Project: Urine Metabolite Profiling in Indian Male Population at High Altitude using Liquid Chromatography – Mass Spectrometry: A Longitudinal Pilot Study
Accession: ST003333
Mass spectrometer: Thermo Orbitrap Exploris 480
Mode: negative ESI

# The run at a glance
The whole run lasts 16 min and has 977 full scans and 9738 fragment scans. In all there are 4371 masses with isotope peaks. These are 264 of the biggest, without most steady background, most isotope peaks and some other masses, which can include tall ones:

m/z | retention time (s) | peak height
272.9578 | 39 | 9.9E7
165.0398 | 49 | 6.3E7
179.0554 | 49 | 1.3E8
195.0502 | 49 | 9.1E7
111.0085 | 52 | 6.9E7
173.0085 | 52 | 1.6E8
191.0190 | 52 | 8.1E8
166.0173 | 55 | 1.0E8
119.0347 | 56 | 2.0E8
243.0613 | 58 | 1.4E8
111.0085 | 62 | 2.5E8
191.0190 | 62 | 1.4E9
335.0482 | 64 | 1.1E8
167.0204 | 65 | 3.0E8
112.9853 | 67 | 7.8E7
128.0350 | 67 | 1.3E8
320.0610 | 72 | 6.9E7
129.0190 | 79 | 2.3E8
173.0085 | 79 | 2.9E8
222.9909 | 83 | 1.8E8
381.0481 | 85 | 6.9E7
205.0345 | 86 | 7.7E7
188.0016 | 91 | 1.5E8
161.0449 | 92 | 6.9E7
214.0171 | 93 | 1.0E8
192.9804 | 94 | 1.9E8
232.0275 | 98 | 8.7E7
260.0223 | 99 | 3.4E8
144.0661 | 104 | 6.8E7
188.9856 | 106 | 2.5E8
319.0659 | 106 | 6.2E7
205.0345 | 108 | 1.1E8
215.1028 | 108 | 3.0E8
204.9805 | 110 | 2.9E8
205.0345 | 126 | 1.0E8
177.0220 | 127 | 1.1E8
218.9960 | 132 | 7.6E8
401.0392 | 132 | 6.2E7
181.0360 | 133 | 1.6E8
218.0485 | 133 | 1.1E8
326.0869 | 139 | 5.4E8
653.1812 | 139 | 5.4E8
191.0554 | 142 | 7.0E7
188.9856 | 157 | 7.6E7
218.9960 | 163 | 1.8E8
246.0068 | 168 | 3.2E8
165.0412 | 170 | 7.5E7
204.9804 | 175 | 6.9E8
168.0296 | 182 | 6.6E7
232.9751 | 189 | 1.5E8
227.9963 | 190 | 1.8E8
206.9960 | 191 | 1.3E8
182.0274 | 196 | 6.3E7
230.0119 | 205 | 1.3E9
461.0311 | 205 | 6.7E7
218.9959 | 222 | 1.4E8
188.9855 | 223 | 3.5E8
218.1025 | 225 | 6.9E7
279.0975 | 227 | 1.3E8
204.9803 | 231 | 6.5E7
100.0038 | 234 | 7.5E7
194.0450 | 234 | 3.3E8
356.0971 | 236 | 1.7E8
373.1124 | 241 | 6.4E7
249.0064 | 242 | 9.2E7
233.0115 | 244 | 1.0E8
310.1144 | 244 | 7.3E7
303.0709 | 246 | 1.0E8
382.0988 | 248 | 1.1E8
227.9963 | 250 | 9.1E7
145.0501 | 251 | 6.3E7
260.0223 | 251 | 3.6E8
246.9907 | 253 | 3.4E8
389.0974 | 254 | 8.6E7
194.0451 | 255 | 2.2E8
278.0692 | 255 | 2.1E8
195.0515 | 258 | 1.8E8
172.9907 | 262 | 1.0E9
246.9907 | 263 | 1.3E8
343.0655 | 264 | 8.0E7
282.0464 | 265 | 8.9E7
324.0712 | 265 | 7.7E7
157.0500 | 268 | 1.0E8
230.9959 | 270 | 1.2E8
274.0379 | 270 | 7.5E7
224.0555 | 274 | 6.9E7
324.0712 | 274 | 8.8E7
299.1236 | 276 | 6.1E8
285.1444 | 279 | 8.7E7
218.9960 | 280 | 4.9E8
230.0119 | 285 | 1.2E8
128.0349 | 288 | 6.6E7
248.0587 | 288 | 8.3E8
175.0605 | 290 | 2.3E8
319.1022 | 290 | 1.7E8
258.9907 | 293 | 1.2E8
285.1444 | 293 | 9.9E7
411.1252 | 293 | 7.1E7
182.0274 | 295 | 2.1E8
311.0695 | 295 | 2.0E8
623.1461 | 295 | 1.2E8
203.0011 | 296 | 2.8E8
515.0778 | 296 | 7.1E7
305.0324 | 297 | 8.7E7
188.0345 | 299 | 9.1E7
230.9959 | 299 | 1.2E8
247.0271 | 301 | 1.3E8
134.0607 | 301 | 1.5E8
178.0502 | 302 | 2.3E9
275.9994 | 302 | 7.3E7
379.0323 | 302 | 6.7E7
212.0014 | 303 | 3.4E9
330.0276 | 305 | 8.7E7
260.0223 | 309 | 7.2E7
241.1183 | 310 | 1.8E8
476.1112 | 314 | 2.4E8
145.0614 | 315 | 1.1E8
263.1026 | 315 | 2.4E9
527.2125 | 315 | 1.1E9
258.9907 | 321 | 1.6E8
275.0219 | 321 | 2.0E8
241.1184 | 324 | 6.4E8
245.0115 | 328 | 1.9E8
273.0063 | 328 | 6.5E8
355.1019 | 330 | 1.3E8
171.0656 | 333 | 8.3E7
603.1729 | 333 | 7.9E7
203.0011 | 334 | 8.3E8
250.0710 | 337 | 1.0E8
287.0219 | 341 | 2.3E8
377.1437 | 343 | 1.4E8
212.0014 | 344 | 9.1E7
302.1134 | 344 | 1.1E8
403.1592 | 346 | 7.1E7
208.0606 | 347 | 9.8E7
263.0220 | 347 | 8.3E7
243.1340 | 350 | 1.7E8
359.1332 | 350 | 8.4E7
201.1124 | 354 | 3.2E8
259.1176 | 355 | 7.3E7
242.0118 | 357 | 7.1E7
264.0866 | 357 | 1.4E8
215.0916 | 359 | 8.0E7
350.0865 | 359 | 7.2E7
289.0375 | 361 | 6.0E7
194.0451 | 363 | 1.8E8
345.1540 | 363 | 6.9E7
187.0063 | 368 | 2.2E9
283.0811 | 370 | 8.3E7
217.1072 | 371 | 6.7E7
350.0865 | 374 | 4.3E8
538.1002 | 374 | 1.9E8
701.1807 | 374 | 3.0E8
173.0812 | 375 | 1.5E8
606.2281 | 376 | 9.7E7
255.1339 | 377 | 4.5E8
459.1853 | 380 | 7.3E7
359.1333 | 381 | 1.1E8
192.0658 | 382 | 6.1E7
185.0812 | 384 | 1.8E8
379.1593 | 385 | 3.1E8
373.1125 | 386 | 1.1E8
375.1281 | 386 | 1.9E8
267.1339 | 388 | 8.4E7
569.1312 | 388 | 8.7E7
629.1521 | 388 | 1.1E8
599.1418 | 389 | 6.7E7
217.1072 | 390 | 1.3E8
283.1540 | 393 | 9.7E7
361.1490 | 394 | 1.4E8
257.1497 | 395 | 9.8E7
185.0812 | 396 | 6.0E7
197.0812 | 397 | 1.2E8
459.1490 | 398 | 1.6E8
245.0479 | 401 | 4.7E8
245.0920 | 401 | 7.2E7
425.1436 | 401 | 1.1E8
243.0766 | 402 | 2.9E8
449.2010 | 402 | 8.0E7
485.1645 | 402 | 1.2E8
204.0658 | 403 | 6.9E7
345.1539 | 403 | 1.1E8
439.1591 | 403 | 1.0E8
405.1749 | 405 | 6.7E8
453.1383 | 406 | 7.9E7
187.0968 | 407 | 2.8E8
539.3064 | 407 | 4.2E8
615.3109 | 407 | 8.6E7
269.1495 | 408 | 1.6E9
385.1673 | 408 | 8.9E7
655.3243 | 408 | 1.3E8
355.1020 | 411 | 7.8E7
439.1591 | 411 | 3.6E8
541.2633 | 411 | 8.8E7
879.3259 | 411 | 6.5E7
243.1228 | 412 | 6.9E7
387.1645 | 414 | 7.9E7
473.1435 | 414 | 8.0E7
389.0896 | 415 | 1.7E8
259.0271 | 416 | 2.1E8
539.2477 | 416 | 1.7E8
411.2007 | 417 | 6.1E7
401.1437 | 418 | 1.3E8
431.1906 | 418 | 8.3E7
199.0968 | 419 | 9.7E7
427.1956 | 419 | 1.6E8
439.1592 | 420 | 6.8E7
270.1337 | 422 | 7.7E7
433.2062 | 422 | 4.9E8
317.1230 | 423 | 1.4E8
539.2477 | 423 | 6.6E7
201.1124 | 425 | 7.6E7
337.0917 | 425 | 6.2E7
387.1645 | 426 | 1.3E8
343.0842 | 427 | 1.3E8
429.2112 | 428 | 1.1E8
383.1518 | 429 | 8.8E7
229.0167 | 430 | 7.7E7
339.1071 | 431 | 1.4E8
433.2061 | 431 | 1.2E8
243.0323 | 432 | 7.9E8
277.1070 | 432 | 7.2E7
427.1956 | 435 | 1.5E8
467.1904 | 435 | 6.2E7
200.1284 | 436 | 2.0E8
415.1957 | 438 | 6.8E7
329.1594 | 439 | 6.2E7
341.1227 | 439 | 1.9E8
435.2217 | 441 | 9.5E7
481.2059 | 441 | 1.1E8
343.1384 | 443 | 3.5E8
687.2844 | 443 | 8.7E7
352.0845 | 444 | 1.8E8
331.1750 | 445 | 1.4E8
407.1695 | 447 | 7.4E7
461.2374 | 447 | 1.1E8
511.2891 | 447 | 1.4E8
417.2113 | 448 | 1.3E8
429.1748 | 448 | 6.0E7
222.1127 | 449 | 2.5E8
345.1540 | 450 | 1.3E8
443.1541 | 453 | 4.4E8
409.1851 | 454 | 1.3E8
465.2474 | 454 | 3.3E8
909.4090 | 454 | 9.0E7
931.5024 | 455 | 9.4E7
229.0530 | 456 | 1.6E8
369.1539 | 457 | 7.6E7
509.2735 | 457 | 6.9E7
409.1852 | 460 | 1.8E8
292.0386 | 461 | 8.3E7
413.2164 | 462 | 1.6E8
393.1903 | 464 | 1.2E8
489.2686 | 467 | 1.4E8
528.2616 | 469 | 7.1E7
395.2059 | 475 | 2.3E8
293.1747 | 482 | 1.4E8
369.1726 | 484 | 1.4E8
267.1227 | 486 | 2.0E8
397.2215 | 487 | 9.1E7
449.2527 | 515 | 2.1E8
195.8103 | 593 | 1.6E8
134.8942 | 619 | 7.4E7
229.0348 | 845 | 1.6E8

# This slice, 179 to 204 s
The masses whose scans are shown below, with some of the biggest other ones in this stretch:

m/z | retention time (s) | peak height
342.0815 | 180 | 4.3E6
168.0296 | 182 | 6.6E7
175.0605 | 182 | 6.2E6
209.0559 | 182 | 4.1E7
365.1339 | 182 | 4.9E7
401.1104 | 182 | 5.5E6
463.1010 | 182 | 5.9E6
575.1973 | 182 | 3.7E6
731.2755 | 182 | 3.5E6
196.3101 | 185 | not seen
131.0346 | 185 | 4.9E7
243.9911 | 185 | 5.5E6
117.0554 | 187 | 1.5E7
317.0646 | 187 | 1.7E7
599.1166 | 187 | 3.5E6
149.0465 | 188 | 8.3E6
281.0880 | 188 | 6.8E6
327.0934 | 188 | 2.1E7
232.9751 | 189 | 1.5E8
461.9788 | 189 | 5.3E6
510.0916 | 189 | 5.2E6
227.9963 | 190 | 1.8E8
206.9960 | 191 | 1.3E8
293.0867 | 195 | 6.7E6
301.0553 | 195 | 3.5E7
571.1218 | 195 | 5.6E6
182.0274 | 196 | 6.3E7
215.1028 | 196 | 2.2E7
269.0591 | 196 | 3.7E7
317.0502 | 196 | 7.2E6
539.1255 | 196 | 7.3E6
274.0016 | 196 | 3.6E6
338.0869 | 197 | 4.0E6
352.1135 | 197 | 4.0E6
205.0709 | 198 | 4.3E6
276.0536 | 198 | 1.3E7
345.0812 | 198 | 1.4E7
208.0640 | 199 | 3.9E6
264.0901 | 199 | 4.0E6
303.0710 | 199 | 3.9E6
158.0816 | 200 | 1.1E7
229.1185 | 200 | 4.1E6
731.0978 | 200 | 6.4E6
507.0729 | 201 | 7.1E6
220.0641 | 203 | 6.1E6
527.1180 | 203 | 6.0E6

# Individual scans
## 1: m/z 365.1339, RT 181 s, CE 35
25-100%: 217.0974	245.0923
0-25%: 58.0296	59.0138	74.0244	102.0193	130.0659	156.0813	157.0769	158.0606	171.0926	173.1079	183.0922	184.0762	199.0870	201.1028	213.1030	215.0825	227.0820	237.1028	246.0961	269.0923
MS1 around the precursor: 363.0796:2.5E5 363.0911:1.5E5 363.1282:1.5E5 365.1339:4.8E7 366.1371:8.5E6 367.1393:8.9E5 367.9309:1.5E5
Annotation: Tentatively Tryptophan 2-C-mannoside, NC(Cc1c(C2OC(CO)C(O)C(O)C2O)[nH]c2ccccc12)C(=O)O or a related isomer (C17H22N2O7, [M-H]-). (p = 0.68).
Ranked candidates for C17H22N2O7 [M-H]-: Tryptophan 2-C-mannoside, NC(Cc1c(C2OC(CO)C(O)C(O)C2O)[nH]c2ccccc12)C(=O)O, p=0.39; O=C(O)C1Cc2c([nH]c3ccccc23)C(C(O)C(O)C(O)C(O)CO)N1, p=0.13; not listed, p=0.48
Annotated peaks: 58.0296: C2H4NO-; 74.0244: C2H4NO2-; 102.0193: C3H4NO3-; 130.0659: C9H8N-; 158.0606: C10H8NO-; 173.1079: C11H13N2-; 183.0922: C12H11N2-; 199.0870: C12H11N2O-; 201.1028: C12H13N2O-; 215.0825: C12H11N2O2-; 217.0974: C12H13N2O2-; 227.0820: C13H11N2O2-; 237.1028: C15H13N2O-; 245.0923: C13H13N2O3-; 269.0923: C15H13N2O3-

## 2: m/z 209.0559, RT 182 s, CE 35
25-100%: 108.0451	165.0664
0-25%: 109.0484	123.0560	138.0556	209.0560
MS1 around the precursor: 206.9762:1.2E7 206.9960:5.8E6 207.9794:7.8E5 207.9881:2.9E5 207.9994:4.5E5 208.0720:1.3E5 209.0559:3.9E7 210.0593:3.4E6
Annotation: Ion C9H9N2O4-, likely [M-H]- of C9H10N2O4; structure open. (p = 1.00).
Annotated peaks: 108.0451: C6H6NO-; 123.0560: C6H7N2O- (loss of C3H2O3); 138.0556: C7H8NO2- (loss of C2HNO2); 165.0664: C8H9N2O2- (loss of CO2); 209.0560: C9H9N2O4- (precursor)

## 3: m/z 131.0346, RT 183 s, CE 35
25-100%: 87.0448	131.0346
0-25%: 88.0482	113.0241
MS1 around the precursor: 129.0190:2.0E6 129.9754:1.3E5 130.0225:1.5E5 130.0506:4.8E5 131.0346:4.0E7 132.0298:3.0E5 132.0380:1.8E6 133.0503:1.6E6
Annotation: Ion C5H7O4-, likely [M-H]- of C5H8O4; structure open. (p = 1.00). Likely class: Fatty Acyls.
Ranked candidates for C5H8O4 [M-H]-: Methylsuccinic acid, CC(CC(=O)O)C(=O)O, p=0.33; Glutaric acid, O=C(O)CCCC(=O)O, p=0.16; not listed, p=0.51
Annotated peaks: 87.0448: C4H7O2- (loss of CO2); 113.0241: C5H5O3- (loss of H2O); 131.0346: C5H7O4- (precursor)

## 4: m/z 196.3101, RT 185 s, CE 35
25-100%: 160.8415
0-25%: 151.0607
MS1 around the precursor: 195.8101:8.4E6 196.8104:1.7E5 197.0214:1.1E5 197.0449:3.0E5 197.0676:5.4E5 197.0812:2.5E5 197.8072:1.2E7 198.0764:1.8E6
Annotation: Reads as inorganic or metal-containing ion. A better scan would help confirm this. (p = 0.78)

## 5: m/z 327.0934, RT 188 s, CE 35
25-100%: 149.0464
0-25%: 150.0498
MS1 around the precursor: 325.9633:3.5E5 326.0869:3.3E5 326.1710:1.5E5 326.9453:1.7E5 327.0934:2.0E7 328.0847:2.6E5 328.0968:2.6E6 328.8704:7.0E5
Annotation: Composition C12H15N4O7-; not identified further. (p = 0.97).
Annotated peaks: 149.0464: C6H5N4O-

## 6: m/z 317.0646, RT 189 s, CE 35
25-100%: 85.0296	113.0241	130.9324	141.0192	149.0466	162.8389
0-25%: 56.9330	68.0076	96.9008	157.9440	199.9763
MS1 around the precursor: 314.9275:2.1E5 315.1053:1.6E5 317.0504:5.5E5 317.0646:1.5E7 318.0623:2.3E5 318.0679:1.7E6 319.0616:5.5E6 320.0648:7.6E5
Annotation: Appears at about the same time as scan 5, and the two masses fit one molecule, C11H14N4O5, as [M+HCOO]- there and [M+Cl]- here. Without that clue: Tentative composition C16H13O7-. A better scan would help confirm this.

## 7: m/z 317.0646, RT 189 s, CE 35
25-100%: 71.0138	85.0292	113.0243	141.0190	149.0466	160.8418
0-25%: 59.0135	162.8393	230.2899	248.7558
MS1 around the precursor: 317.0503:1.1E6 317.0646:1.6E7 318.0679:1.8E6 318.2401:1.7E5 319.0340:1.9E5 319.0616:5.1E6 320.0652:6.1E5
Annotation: Appears at about the same time as scan 5, and together they fit one molecule, C11H14N4O5, as [M+HCOO]- there and [M+Cl]- here. Going by this scan only: Tentative composition C16H13O7-. (p = 0.72).
Annotated peaks: 59.0135: C2H3O2-; 71.0138: C3H3O2-; 85.0292: C4H5O2-; 113.0243: C5H5O3-; 141.0190: C6H5O4-

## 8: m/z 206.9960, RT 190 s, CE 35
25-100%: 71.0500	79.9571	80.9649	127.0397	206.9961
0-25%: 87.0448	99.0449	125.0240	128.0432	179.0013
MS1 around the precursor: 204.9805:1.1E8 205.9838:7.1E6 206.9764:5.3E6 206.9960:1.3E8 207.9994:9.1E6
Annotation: Ion C6H7O6S-, likely [M-H]- of C6H8O6S; structure open. (p = 0.99).
Ranked candidates for C6H8O6S [M-H]-: furaneol sulfate, CC1=C(OS(=O)(=O)O)C(=O)C(C)O1, p=0.34; 4.5-Dimethyl-3-hydroxy-2,5-dihydrofuran-2-one sulfate, CC1=C(OS(=O)(=O)O)C(=O)OC1C, p=0.05; not listed, p=0.61
Annotated peaks: 71.0500: C4H7O-; 80.9649: HO3S-; 87.0448: C4H7O2-; 99.0449: C5H7O2-; 125.0240: C6H5O3- (loss of H2O3S); 127.0397: C6H7O3- (loss of SO3); 179.0013: C5H7O5S- (loss of CO); 206.9961: C6H7O6S- (precursor)

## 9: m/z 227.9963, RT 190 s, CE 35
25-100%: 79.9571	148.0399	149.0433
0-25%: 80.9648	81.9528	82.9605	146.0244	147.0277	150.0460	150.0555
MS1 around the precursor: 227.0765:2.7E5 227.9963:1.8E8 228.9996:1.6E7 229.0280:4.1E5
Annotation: Ion C8H6NO5S-, likely [M-H]- of C8H7NO5S; structure open. Some main peaks are unassigned, so the spectrum may be mixed.

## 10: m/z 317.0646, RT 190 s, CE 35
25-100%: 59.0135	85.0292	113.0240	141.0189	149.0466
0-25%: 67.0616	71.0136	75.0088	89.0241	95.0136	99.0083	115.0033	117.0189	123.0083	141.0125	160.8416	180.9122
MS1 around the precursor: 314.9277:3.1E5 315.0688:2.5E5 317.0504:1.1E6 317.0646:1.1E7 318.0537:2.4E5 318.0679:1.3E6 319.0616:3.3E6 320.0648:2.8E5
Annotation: Elutes with scan 5, and together they fit one molecule, C11H14N4O5, as [M+HCOO]- there and [M+Cl]- here. From this scan alone: Tentative composition C16H13O7-. (p = 0.72).
Annotated peaks: 59.0135: C2H3O2-; 71.0136: C3H3O2-; 75.0088: C2H3O3-; 85.0292: C4H5O2-; 89.0241: C3H5O3-; 95.0136: C5H3O2-; 99.0083: C4H3O3-; 113.0240: C5H5O3-; 115.0033: C4H3O4-; 117.0189: C4H5O4-; 141.0189: C6H5O4-

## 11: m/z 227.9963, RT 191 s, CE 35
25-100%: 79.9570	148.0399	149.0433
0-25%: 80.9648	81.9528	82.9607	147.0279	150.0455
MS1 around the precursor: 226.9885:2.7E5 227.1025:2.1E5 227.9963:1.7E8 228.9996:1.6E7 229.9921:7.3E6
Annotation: Ion C8H6NO5S-, likely [M-H]- of C8H7NO5S; structure open. Some main peaks are unassigned, so the spectrum may be mixed.

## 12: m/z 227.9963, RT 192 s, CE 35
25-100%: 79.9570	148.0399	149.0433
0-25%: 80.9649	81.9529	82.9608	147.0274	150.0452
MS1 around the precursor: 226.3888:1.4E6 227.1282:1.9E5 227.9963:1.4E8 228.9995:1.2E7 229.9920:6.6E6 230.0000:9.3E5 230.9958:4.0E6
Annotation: Ion C8H6NO5S-, likely [M-H]- of C8H7NO5S; structure open. Some main peaks are unassigned, so the spectrum may be mixed.

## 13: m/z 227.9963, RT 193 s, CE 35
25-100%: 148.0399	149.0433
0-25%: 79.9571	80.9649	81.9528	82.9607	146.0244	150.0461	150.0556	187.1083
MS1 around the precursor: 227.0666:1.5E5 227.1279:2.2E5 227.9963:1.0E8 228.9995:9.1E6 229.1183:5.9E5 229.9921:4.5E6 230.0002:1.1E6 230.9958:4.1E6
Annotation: Ion C8H6NO5S-, likely [M-H]- of C8H7NO5S; structure open. Some main peaks are unassigned, so the spectrum may be mixed.

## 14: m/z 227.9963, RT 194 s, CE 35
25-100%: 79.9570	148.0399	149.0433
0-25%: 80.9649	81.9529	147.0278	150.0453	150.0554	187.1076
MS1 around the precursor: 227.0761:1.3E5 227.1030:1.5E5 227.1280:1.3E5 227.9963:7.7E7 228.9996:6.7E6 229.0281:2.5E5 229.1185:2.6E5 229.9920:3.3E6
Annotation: Ion C8H6NO5S-, likely [M-H]- of C8H7NO5S; structure open. Some main peaks are unassigned, so the spectrum may be mixed.

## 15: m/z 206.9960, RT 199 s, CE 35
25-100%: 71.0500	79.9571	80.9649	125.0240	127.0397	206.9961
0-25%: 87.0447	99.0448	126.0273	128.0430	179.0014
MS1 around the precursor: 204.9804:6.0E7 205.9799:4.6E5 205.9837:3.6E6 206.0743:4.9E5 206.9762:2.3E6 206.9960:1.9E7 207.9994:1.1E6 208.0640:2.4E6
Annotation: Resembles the [M-H]- spectrum of Dobesilic acid (O=S(=O)(O)c1cc(O)ccc1O, m/z 188.9863); the precursor differs by +H2O. That gives C6H7O6S-. Probably water added: a hydrated form, or a less dehydrated ion of the same compound; the site is not known. Treat the relationship as a lead only.
Annotated peaks: 80.9649: HO3S-; 87.0447: C4H7O2-; 125.0240: C6H5O3- (loss of H2O3S); 127.0397: C6H7O3- (loss of SO3); 206.9961: C6H7O6S- (precursor)

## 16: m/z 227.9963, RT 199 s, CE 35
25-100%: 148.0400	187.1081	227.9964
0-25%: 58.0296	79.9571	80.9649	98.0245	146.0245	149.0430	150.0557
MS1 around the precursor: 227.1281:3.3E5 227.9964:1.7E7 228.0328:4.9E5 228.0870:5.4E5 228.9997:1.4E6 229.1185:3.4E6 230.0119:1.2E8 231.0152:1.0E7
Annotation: Ion C8H6NO5S-, likely [M-H]- of C8H7NO5S; structure open. (p = 0.96).
Ranked candidates for C8H7NO5S [M-H]-: (2-oxo-1,3-dihydroindol-5-yl) hydrogen sulfate, O=C1Cc2cc(OS(=O)(=O)O)ccc2N1, p=0.24; (5-hydroxy-1H-indol-6-yl) hydrogen sulfate, O=S(=O)(O)Oc1cc2[nH]ccc2cc1O, p=0.06; 5,6-dihydroxyindole-1-sulfonic acid, O=S(=O)(O)n1ccc2cc(O)c(O)cc21, p=0.05; not listed, p=0.65
Annotated peaks: 80.9649: HO3S-; 148.0400: C8H6NO2- (loss of SO3); 227.9964: C8H6NO5S- (precursor)

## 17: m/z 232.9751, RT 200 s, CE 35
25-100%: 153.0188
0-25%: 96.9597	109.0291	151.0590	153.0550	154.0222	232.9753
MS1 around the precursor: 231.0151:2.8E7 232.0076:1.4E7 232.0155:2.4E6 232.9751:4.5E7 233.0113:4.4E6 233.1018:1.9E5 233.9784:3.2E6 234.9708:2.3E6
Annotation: Ion C7H5O7S-, likely [M-H]- of C7H6O7S; structure open. (p = 0.99).
Ranked candidates for C7H6O7S [M-H]-: 3,5-Dihydroxybenzoic acid sulfate, O=C(O)c1cc(O)cc(OS(=O)(=O)O)c1, p=0.37; 4-Hydroxy-3-(sulfooxy)benzoic acid, O=C(O)c1ccc(O)c(OS(=O)(=O)O)c1, p=0.05; O=C(O)c1ccc(OS(=O)(=O)O)c(O)c1, p=0.04; not listed, p=0.54
Annotated peaks: 96.9597: HO4S-; 109.0291: C6H5O2-; 153.0188: C7H5O4- (loss of SO3); 232.9753: C7H5O7S- (precursor)

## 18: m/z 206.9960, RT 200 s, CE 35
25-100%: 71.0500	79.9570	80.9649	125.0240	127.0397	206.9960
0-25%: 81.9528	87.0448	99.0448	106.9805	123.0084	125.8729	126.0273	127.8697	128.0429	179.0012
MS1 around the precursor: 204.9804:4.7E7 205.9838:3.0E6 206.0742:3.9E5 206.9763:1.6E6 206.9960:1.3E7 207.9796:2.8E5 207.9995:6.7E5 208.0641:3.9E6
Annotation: Level 3: related to the [M-H]- ion of Dobesilic acid, O=S(=O)(O)c1cc(O)ccc1O, with +H2O (+18.0106 Da). That gives C6H7O6S-. The formula is firmer than the structure.
Annotated peaks: 80.9649: HO3S-; 87.0448: C4H7O2-; 125.0240: C6H5O3- (loss of H2O3S); 127.0397: C6H7O3- (loss of SO3); 206.9960: C6H7O6S- (precursor)

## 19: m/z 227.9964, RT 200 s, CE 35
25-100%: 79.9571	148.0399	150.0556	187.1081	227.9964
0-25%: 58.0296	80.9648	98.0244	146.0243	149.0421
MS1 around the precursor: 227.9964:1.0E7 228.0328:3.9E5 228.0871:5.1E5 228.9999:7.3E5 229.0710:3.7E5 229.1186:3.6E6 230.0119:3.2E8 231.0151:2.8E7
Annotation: Composition C8H6NO5S-; not identified further. A better scan would help confirm this.

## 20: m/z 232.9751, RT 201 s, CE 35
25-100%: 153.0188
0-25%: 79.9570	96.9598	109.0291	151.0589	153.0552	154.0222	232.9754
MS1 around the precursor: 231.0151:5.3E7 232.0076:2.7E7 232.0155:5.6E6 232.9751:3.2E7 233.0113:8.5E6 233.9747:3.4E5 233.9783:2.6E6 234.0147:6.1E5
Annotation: Ion C7H5O7S-, likely [M-H]- of C7H6O7S; structure open. (p = 0.96). Likely class: Organic sulfuric acids and derivatives.
Ranked candidates for C7H6O7S [M-H]-: 3,5-Dihydroxybenzoic acid sulfate, O=C(O)c1cc(O)cc(OS(=O)(=O)O)c1, p=0.37; 4-Hydroxy-3-(sulfooxy)benzoic acid, O=C(O)c1ccc(O)c(OS(=O)(=O)O)c1, p=0.05; O=C(O)c1ccc(OS(=O)(=O)O)c(O)c1, p=0.04; not listed, p=0.54
Annotated peaks: 96.9598: HO4S-; 109.0291: C6H5O2-; 153.0188: C7H5O4- (loss of SO3); 232.9754: C7H5O7S- (precursor)

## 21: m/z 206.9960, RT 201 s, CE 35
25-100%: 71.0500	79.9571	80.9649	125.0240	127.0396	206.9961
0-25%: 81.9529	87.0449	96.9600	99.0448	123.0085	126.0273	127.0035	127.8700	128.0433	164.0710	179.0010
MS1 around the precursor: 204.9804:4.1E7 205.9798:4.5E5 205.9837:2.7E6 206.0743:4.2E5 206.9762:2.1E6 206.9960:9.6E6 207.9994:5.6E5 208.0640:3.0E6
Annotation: Level 3: related to the [M-H]- ion of Dobesilic acid, O=S(=O)(O)c1cc(O)ccc1O, with +H2O (+18.0106 Da). Ion formula C6H7O6S-. The scaffold is a hypothesis.
Annotated peaks: 80.9649: HO3S-; 87.0449: C4H7O2-; 125.0240: C6H5O3- (loss of H2O3S); 127.0396: C6H7O3- (loss of SO3); 206.9961: C6H7O6S- (precursor)

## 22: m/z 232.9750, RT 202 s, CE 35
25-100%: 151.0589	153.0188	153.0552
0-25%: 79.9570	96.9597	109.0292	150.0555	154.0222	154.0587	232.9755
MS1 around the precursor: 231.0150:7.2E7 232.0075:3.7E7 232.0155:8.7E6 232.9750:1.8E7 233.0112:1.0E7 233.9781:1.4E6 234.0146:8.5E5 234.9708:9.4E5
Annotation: Ion C7H5O7S-, likely [M-H]- of C7H6O7S; structure open. The call may need more than this one scan. (p = 0.70).
Ranked candidates for C7H6O7S [M-H]-: 3,5-Dihydroxybenzoic acid sulfate, O=C(O)c1cc(O)cc(OS(=O)(=O)O)c1, p=0.26; 4-Hydroxy-3-(sulfooxy)benzoic acid, O=C(O)c1ccc(O)c(OS(=O)(=O)O)c1, p=0.03; O=C(O)c1ccc(OS(=O)(=O)O)c(O)c1, p=0.03; not listed, p=0.68
Annotated peaks: 96.9597: HO4S-; 109.0292: C6H5O2-; 153.0188: C7H5O4- (loss of SO3); 232.9755: C7H5O7S- (precursor)

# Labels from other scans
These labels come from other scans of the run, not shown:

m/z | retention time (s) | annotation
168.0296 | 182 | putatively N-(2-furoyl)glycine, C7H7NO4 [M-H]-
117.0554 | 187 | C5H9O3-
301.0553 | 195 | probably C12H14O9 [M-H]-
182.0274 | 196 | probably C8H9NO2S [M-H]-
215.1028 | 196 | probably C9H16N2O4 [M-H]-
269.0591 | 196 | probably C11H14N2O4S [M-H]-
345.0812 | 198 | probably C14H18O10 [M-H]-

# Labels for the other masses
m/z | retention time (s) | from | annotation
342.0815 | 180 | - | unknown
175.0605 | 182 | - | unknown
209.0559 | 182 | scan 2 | probably C9H10N2O4 [M-H]-
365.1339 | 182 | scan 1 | tentatively Tryptophan 2-C-mannoside or an isomer, C17H22N2O7 [M-H]-
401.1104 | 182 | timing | probably [M+Cl]- of the molecule that gives 365.1339 (tentatively Tryptophan 2-C-mannoside or an isomer)
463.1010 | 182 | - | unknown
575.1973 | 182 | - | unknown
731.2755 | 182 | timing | probably [2M-H]- of the molecule that gives 365.1339 (tentatively Tryptophan 2-C-mannoside or an isomer)
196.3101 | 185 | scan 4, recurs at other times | probably an inorganic or metal-containing ion (not in the survey scan, so doubtful) (perhaps background, or a peak's tail)
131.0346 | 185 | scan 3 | probably C5H8O4 [M-H]-
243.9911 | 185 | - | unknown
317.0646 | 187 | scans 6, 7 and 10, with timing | tentatively C16H13O7-, though it may just be [M+Cl]- of the molecule that gives 327.0934 (C11H14N4O5)
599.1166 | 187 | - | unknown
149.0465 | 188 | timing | probably an in-source fragment of the molecule that gives 327.0934 (C11H14N4O5)
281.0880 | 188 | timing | probably [M-H]- of the molecule that gives 327.0934 (C11H14N4O5)
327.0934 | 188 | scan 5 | C12H15N4O7-, which with 281.0880 and 149.0465 fits [M+HCOO]- of C11H14N4O5
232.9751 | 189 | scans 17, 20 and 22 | probably C7H6O7S [M-H]-
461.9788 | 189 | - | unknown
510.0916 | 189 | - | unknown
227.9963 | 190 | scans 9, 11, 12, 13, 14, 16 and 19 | probably C8H7NO5S [M-H]- (the spectrum may be mixed)
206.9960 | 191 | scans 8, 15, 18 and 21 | probably C6H8O6S [M-H]-
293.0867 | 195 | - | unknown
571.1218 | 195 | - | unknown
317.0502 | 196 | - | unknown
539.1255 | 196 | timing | probably [2M-H]- of the molecule that gives 269.0591 (C11H14N2O4S)
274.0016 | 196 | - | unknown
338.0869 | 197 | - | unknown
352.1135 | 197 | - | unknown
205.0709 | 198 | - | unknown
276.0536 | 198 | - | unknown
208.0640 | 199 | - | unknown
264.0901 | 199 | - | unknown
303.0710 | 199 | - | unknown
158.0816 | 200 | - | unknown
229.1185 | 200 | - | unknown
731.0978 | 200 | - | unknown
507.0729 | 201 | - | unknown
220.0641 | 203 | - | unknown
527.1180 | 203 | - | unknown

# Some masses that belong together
- At 182 s, 3 masses probably come from one molecule, tentatively Tryptophan 2-C-mannoside or an isomer (C17H22N2O7): 365.1339 [M-H]-, 401.1104 [M+Cl]- and 731.2755 [2M-H]-.
- At 188 s, 3 masses probably come from one molecule, C11H14N4O5: 327.0934 [M+HCOO]-, 281.0880 [M-H]- and 149.0465 fragment.
- At 196 s, 2 masses probably come from one molecule, C11H14N2O4S: 269.0591 [M-H]- and 539.1255 [2M-H]-.